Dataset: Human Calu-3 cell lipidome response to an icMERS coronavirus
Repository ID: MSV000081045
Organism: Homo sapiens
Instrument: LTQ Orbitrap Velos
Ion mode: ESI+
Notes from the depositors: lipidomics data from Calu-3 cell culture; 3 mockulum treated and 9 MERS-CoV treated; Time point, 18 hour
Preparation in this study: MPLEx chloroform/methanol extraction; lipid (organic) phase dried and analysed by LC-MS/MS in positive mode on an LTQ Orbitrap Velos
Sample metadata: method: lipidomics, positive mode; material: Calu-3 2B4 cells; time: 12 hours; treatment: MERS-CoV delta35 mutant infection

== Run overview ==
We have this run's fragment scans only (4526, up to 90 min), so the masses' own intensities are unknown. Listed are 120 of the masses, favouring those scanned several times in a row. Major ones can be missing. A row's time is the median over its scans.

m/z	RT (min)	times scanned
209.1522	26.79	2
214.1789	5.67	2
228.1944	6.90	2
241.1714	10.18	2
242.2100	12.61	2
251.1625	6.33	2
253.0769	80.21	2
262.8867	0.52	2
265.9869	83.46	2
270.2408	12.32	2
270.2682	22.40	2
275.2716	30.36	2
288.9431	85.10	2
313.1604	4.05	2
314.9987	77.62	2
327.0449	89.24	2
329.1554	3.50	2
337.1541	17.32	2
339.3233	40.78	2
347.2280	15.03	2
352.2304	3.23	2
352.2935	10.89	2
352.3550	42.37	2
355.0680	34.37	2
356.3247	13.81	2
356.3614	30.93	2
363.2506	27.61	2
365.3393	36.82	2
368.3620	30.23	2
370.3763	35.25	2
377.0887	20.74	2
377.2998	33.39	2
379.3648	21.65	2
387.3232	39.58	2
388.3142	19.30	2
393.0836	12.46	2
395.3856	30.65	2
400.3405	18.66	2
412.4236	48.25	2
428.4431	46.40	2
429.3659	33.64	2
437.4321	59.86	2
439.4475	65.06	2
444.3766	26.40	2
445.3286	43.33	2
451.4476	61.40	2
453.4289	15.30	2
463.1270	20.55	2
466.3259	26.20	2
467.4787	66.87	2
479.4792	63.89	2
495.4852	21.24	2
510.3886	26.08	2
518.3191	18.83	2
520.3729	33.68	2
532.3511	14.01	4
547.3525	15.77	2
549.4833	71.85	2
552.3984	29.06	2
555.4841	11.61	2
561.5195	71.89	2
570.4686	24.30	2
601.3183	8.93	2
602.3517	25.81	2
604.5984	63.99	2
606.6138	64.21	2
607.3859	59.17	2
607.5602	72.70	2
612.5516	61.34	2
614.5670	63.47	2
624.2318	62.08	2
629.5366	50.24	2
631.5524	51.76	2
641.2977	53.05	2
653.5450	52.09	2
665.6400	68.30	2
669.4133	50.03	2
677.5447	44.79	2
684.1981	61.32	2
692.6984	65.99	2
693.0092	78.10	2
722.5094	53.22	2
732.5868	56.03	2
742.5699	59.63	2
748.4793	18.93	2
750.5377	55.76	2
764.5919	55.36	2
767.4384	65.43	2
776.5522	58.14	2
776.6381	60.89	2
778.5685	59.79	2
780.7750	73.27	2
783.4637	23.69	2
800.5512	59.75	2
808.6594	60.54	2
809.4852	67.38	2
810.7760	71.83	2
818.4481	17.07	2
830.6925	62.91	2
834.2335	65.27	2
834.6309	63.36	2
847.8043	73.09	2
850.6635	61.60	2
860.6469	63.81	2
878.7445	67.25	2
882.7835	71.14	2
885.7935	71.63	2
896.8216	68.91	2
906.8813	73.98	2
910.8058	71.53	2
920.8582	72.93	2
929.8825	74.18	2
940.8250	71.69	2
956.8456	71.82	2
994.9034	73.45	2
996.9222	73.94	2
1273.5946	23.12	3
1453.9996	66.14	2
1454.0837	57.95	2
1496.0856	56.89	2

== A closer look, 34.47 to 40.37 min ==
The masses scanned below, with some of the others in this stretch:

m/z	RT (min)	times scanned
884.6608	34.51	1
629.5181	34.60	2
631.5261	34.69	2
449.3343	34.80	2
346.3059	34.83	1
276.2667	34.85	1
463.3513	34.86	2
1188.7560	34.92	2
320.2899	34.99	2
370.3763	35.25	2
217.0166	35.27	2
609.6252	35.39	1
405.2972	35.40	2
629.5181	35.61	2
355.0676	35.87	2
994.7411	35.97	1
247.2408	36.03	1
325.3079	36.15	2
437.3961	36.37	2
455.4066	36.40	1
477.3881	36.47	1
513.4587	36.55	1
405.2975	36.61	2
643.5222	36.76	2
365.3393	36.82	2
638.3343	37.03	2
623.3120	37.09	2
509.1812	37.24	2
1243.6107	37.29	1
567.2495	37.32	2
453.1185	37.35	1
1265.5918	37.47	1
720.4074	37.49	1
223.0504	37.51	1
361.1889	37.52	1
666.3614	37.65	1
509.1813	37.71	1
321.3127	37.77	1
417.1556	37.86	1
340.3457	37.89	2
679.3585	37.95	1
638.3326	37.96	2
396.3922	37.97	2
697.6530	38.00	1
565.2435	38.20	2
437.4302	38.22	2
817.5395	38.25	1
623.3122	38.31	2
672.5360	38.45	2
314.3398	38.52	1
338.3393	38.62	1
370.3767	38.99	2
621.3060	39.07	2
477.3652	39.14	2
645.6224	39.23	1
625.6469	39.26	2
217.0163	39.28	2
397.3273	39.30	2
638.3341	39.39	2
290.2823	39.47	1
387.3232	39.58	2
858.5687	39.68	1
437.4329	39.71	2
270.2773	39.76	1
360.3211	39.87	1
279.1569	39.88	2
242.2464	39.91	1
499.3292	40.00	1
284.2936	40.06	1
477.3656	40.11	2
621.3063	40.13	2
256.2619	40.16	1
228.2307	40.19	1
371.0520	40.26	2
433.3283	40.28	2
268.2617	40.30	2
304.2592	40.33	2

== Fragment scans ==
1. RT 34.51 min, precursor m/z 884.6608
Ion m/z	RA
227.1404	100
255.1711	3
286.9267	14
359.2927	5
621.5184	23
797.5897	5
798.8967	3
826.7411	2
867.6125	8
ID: Composition C46H94NO14+; not identified further. A better scan would help confirm this. Some main peaks are unassigned, so the spectrum may be mixed.

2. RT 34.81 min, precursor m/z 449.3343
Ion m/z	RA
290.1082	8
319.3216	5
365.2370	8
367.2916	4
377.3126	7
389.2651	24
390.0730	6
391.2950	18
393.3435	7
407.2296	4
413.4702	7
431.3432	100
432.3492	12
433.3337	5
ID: Tentative composition C26H45N2O4+. A better scan would help confirm this.

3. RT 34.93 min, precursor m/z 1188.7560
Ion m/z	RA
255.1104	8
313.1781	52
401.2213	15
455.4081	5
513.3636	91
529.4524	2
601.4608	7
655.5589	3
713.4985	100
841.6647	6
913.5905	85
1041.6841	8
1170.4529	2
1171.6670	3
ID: Tentative composition C63H106N5O16+. A better scan would help confirm this.
Annotated peaks: 313.1781: C20H25O3+ | 401.2213: C26H29N2O2+ | 913.5905: C43H85N4O16+

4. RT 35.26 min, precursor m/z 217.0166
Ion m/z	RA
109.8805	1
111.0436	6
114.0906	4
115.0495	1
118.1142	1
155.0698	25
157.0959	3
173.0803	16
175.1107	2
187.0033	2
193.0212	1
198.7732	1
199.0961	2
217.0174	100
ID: Fragments with one fitting formula: 111.0436 C6H7O2+. No formula scored well. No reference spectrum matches.

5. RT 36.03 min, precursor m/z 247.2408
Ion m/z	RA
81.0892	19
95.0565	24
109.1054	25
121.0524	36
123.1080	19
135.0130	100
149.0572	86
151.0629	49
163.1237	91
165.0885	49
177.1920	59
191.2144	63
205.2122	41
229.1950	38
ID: Tentative composition C18H31+. A better scan would help confirm this. Some main peaks are unassigned, so the spectrum may be mixed.

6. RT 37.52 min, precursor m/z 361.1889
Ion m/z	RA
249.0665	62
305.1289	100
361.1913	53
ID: Tentative composition C21H30O3P+.
Annotated peaks: 249.0665: C13H14O3P+ | 305.1289: C17H22O3P+ | 361.1913: C21H30O3P+ (precursor)
Structure candidates for C21H29O3P [M+H]+, most likely first: CC(C)(C)c1ccc(OP(C)(=O)Oc2ccc(C(C)(C)C)cc2)cc1 (0.19) | CC(C)(C)c1ccccc1OP(C)(=O)Oc1ccccc1C(C)(C)C (in silico) (0.03) | none of these (0.78)

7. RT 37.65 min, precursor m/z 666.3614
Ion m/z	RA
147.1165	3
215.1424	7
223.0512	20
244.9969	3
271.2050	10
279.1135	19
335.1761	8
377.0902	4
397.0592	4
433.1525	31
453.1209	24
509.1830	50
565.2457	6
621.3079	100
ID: Losses from the precursor: C2H7N to 621.3079. Tentative formulas, best first: C35H58NO7P2+, score 0.09. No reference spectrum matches.

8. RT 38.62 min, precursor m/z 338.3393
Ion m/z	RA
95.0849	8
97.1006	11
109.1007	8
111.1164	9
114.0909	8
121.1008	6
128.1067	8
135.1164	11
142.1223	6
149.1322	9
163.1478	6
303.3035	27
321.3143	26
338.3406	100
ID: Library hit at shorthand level: FA 22:1 amide | C22H43NO | [M+H]+.
Annotated peaks: 97.1006: C7H13+ | 109.1007: C8H13+ | 111.1164: C8H15+ | 114.0909: C6H12NO+ | 121.1008: C9H13+ | 128.1067: C7H14NO+ | 135.1164: C10H15+ | 142.1223: C8H16NO+ | 149.1322: C11H17+ | 163.1478: C12H19+ | 303.3035: C22H39+ | 321.3143: C22H41O+ | 338.3406: C22H44NO+ (precursor)

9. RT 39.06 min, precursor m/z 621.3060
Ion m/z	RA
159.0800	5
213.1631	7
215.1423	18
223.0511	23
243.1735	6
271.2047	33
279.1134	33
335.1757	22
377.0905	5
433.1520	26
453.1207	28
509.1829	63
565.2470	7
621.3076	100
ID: Likely formula C33H50O7P2 ([M+H]+, ion C33H51O7P2+).
Annotated peaks: 159.0800: C11H11O+ | 213.1631: C16H21+ | 215.1423: C15H19O+ | 223.0511: C11H12O3P+ | 243.1735: C17H23O+ | 271.2047: C19H27O+ | 279.1134: C15H20O3P+ | 335.1757: C19H28O3P+ | 377.0905: C15H23O7P2+ | 433.1520: C19H31O7P2+ | 453.1207: C21H27O7P2+ | 509.1829: C25H35O7P2+ | 565.2470: C29H43O7P2+ | 621.3076: C33H51O7P2+ (precursor)

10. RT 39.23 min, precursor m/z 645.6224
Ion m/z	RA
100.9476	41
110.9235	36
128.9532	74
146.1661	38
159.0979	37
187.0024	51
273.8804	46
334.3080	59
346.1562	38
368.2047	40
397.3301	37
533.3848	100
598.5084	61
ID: Composition C40H82N2NaO2+; not identified further. This ion alone may not settle the call.

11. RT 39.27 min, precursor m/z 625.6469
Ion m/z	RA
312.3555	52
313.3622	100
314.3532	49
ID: Tentative composition C40H83N2O2+. The selected precursor is its M+2 isotope peak.

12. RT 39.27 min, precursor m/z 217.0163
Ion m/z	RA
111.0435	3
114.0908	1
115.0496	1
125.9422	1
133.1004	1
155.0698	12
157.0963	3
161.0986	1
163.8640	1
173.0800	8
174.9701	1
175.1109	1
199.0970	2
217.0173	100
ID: Fragments with one fitting formula: 111.0435 C6H7O2+. No formula scored well. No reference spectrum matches.

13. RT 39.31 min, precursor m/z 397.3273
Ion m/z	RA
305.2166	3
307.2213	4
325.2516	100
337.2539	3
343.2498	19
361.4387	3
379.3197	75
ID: Composition C24H45O4+; not identified further. A better scan would help confirm this. Some main peaks are unassigned, so the spectrum may be mixed.

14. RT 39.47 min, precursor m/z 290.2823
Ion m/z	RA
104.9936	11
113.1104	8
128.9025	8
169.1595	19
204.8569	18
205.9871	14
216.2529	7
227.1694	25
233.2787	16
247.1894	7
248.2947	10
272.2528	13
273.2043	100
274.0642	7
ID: Tentative composition C20H36N+. A better scan would help confirm this. Some main peaks are unassigned, so the spectrum may be mixed.

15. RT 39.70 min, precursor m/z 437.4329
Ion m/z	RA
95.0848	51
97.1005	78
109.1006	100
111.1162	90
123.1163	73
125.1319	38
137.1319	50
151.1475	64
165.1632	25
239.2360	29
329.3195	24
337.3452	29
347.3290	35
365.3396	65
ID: Likely formula C29H56O2 ([M+H]+, ion C29H57O2+).
Annotated peaks: 95.0848: C7H11+ | 97.1005: C7H13+ | 109.1006: C8H13+ | 111.1162: C8H15+ | 123.1163: C9H15+ | 125.1319: C9H17+ | 137.1319: C10H17+ | 151.1475: C11H19+ | 165.1632: C12H21+ | 239.2360: C16H31O+ | 337.3452: C23H45O+ | 365.3396: C24H45O2+

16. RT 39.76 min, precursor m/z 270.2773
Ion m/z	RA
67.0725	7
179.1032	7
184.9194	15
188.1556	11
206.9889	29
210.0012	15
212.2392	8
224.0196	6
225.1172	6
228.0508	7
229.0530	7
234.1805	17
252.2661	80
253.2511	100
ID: Composition C17H36NO+; not identified further.

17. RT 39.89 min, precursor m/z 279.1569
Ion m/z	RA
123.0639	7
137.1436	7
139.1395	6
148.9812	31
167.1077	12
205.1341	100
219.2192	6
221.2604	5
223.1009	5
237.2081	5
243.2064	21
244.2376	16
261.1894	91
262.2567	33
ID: Composition C16H23O4+; not identified further. A better scan would help confirm this. Some main peaks are unassigned, so the spectrum may be mixed.

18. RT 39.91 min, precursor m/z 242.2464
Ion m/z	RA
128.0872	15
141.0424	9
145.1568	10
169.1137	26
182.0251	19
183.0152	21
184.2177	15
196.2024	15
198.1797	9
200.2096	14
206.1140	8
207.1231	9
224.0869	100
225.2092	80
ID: Tentative composition C15H32NO+. A better scan would help confirm this. Some main peaks are unassigned, so the spectrum may be mixed.

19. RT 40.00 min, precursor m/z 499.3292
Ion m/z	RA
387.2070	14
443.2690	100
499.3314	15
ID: Tentative composition C31H48O3P+.
Annotated peaks: 387.2070: C23H32O3P+ | 443.2690: C27H40O3P+ | 499.3314: C31H48O3P+ (precursor)

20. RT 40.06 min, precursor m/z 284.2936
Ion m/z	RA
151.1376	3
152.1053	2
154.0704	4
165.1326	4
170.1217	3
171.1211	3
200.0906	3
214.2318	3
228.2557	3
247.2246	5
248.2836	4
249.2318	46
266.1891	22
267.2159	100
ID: Tentative composition C18H38NO+. A better scan would help confirm this. Some main peaks are unassigned, so the spectrum may be mixed.

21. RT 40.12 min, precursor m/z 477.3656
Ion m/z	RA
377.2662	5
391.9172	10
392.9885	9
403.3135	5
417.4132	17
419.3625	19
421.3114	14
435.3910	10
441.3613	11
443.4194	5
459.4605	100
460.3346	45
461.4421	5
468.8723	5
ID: Tentative composition C28H49N2O4+. A better scan would help confirm this.

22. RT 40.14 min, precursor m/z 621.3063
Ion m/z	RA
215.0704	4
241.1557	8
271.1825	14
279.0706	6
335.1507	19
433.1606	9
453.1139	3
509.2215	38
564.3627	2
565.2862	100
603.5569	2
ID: Composition C33H51O7P2+; not identified further. A better scan would help confirm this.

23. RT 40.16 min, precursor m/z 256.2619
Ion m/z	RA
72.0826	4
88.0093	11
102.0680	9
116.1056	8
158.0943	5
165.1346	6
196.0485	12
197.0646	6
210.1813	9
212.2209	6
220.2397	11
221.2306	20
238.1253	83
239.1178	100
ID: Tentative composition C16H34NO+. A better scan would help confirm this. Some main peaks are unassigned, so the spectrum may be mixed.

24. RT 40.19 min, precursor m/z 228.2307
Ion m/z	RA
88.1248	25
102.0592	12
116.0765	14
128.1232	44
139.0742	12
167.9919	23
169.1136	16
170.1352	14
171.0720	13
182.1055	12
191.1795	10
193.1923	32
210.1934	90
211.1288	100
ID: Tentative composition C14H30NO+. A better scan would help confirm this. Some main peaks are unassigned, so the spectrum may be mixed.

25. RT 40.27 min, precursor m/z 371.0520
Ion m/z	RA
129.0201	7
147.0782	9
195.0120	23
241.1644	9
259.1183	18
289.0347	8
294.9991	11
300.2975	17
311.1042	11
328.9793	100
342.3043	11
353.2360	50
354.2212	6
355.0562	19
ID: Reads as metal adduct ion. A better scan would help confirm this.

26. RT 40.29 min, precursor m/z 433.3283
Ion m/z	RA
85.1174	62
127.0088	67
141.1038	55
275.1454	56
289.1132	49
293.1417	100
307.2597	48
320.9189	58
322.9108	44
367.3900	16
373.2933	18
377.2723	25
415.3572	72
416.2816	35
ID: Tentative composition C27H45O4+. Some main peaks are unassigned, so the spectrum may be mixed.

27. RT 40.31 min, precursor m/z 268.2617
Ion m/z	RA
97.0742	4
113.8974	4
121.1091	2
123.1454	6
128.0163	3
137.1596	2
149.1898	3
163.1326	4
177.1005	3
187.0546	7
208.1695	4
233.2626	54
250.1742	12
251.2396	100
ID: Tentative composition C17H34NO+. Some main peaks are unassigned, so the spectrum may be mixed.

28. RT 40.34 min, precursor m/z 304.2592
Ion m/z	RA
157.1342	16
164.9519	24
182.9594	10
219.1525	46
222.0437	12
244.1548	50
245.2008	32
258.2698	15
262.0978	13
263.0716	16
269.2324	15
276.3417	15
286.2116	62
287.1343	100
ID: Composition C18H35NNaO+; not identified further. This ion alone may not settle the call. Some main peaks are unassigned, so the spectrum may be mixed.

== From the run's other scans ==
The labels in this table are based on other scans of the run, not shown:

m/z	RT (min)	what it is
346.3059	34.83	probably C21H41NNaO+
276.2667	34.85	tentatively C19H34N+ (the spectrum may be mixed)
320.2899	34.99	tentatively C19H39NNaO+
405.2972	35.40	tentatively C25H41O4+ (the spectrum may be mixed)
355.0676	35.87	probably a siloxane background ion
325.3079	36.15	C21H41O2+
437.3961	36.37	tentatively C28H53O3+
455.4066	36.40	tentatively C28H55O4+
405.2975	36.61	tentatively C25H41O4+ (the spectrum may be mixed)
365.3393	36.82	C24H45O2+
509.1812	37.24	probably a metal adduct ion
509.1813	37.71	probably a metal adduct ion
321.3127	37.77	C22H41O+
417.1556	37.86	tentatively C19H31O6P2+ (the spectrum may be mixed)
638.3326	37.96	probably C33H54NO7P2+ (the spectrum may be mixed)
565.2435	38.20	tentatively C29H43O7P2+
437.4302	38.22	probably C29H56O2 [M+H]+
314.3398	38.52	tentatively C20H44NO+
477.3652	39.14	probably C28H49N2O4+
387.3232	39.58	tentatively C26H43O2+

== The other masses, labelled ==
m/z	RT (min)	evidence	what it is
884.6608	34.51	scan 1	probably C46H94NO14+ (the spectrum may be mixed)
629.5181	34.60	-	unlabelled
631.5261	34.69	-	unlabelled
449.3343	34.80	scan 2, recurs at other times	tentatively C26H45N2O4+ (perhaps background, or a peak's tail)
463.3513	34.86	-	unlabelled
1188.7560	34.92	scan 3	tentatively C63H106N5O16+
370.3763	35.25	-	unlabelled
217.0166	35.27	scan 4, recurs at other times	unlabelled (perhaps background, or a peak's tail)
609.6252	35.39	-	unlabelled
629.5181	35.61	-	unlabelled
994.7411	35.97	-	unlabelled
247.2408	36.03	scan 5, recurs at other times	tentatively C18H31+ (the spectrum may be mixed) (perhaps background, or a peak's tail)
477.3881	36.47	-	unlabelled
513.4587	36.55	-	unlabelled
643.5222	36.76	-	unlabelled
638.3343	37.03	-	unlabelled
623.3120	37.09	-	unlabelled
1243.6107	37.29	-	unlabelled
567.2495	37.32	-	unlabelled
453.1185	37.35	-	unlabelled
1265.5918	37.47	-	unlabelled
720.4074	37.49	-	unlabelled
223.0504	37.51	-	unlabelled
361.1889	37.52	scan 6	tentatively C21H30O3P+
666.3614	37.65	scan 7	unlabelled
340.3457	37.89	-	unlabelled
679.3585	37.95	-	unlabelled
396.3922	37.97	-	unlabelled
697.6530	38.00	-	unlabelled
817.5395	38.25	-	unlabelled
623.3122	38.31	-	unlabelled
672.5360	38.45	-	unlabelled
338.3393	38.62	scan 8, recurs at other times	putatively FA 22:1 amide, C22H43NO [M+H]+, usually a lab contaminant (perhaps background, or a peak's tail)
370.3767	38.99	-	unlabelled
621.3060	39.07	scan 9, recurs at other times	probably C33H50O7P2 [M+H]+ (perhaps background, or a peak's tail)
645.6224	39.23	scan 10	probably C40H82N2NaO2+
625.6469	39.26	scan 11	perhaps an isotope peak of C40H83N2O2+
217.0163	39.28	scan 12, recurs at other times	unlabelled (perhaps background, or a peak's tail)
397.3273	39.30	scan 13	probably C24H45O4+ (the spectrum may be mixed)
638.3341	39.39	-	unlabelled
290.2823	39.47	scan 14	tentatively C20H36N+ (the spectrum may be mixed)
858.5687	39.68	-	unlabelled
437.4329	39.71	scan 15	probably C29H56O2 [M+H]+
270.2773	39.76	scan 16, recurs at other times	probably C17H36NO+ (perhaps background, or a peak's tail)
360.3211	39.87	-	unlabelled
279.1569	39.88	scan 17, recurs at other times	probably C16H23O4+ (the spectrum may be mixed) (perhaps background, or a peak's tail)
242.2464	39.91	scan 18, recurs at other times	tentatively C15H32NO+ (the spectrum may be mixed) (perhaps background, or a peak's tail)
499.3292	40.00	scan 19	tentatively C31H48O3P+
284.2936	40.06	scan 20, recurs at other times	tentatively C18H38NO+ (the spectrum may be mixed) (perhaps background, or a peak's tail)
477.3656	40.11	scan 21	tentatively C28H49N2O4+
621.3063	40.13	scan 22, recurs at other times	probably C33H51O7P2+ (perhaps background, or a peak's tail)
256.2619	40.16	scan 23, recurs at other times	tentatively C16H34NO+ (the spectrum may be mixed) (perhaps background, or a peak's tail)
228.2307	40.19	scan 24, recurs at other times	tentatively C14H30NO+ (the spectrum may be mixed) (perhaps background, or a peak's tail)
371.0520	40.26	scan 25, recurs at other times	probably a metal adduct ion (perhaps background, or a peak's tail)
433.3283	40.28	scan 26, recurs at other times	tentatively C27H45O4+ (the spectrum may be mixed) (perhaps background, or a peak's tail)
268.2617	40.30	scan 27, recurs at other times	tentatively C17H34NO+ (the spectrum may be mixed) (perhaps background, or a peak's tail)
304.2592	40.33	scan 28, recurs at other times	probably C18H35NNaO+ (the spectrum may be mixed) (perhaps background, or a peak's tail)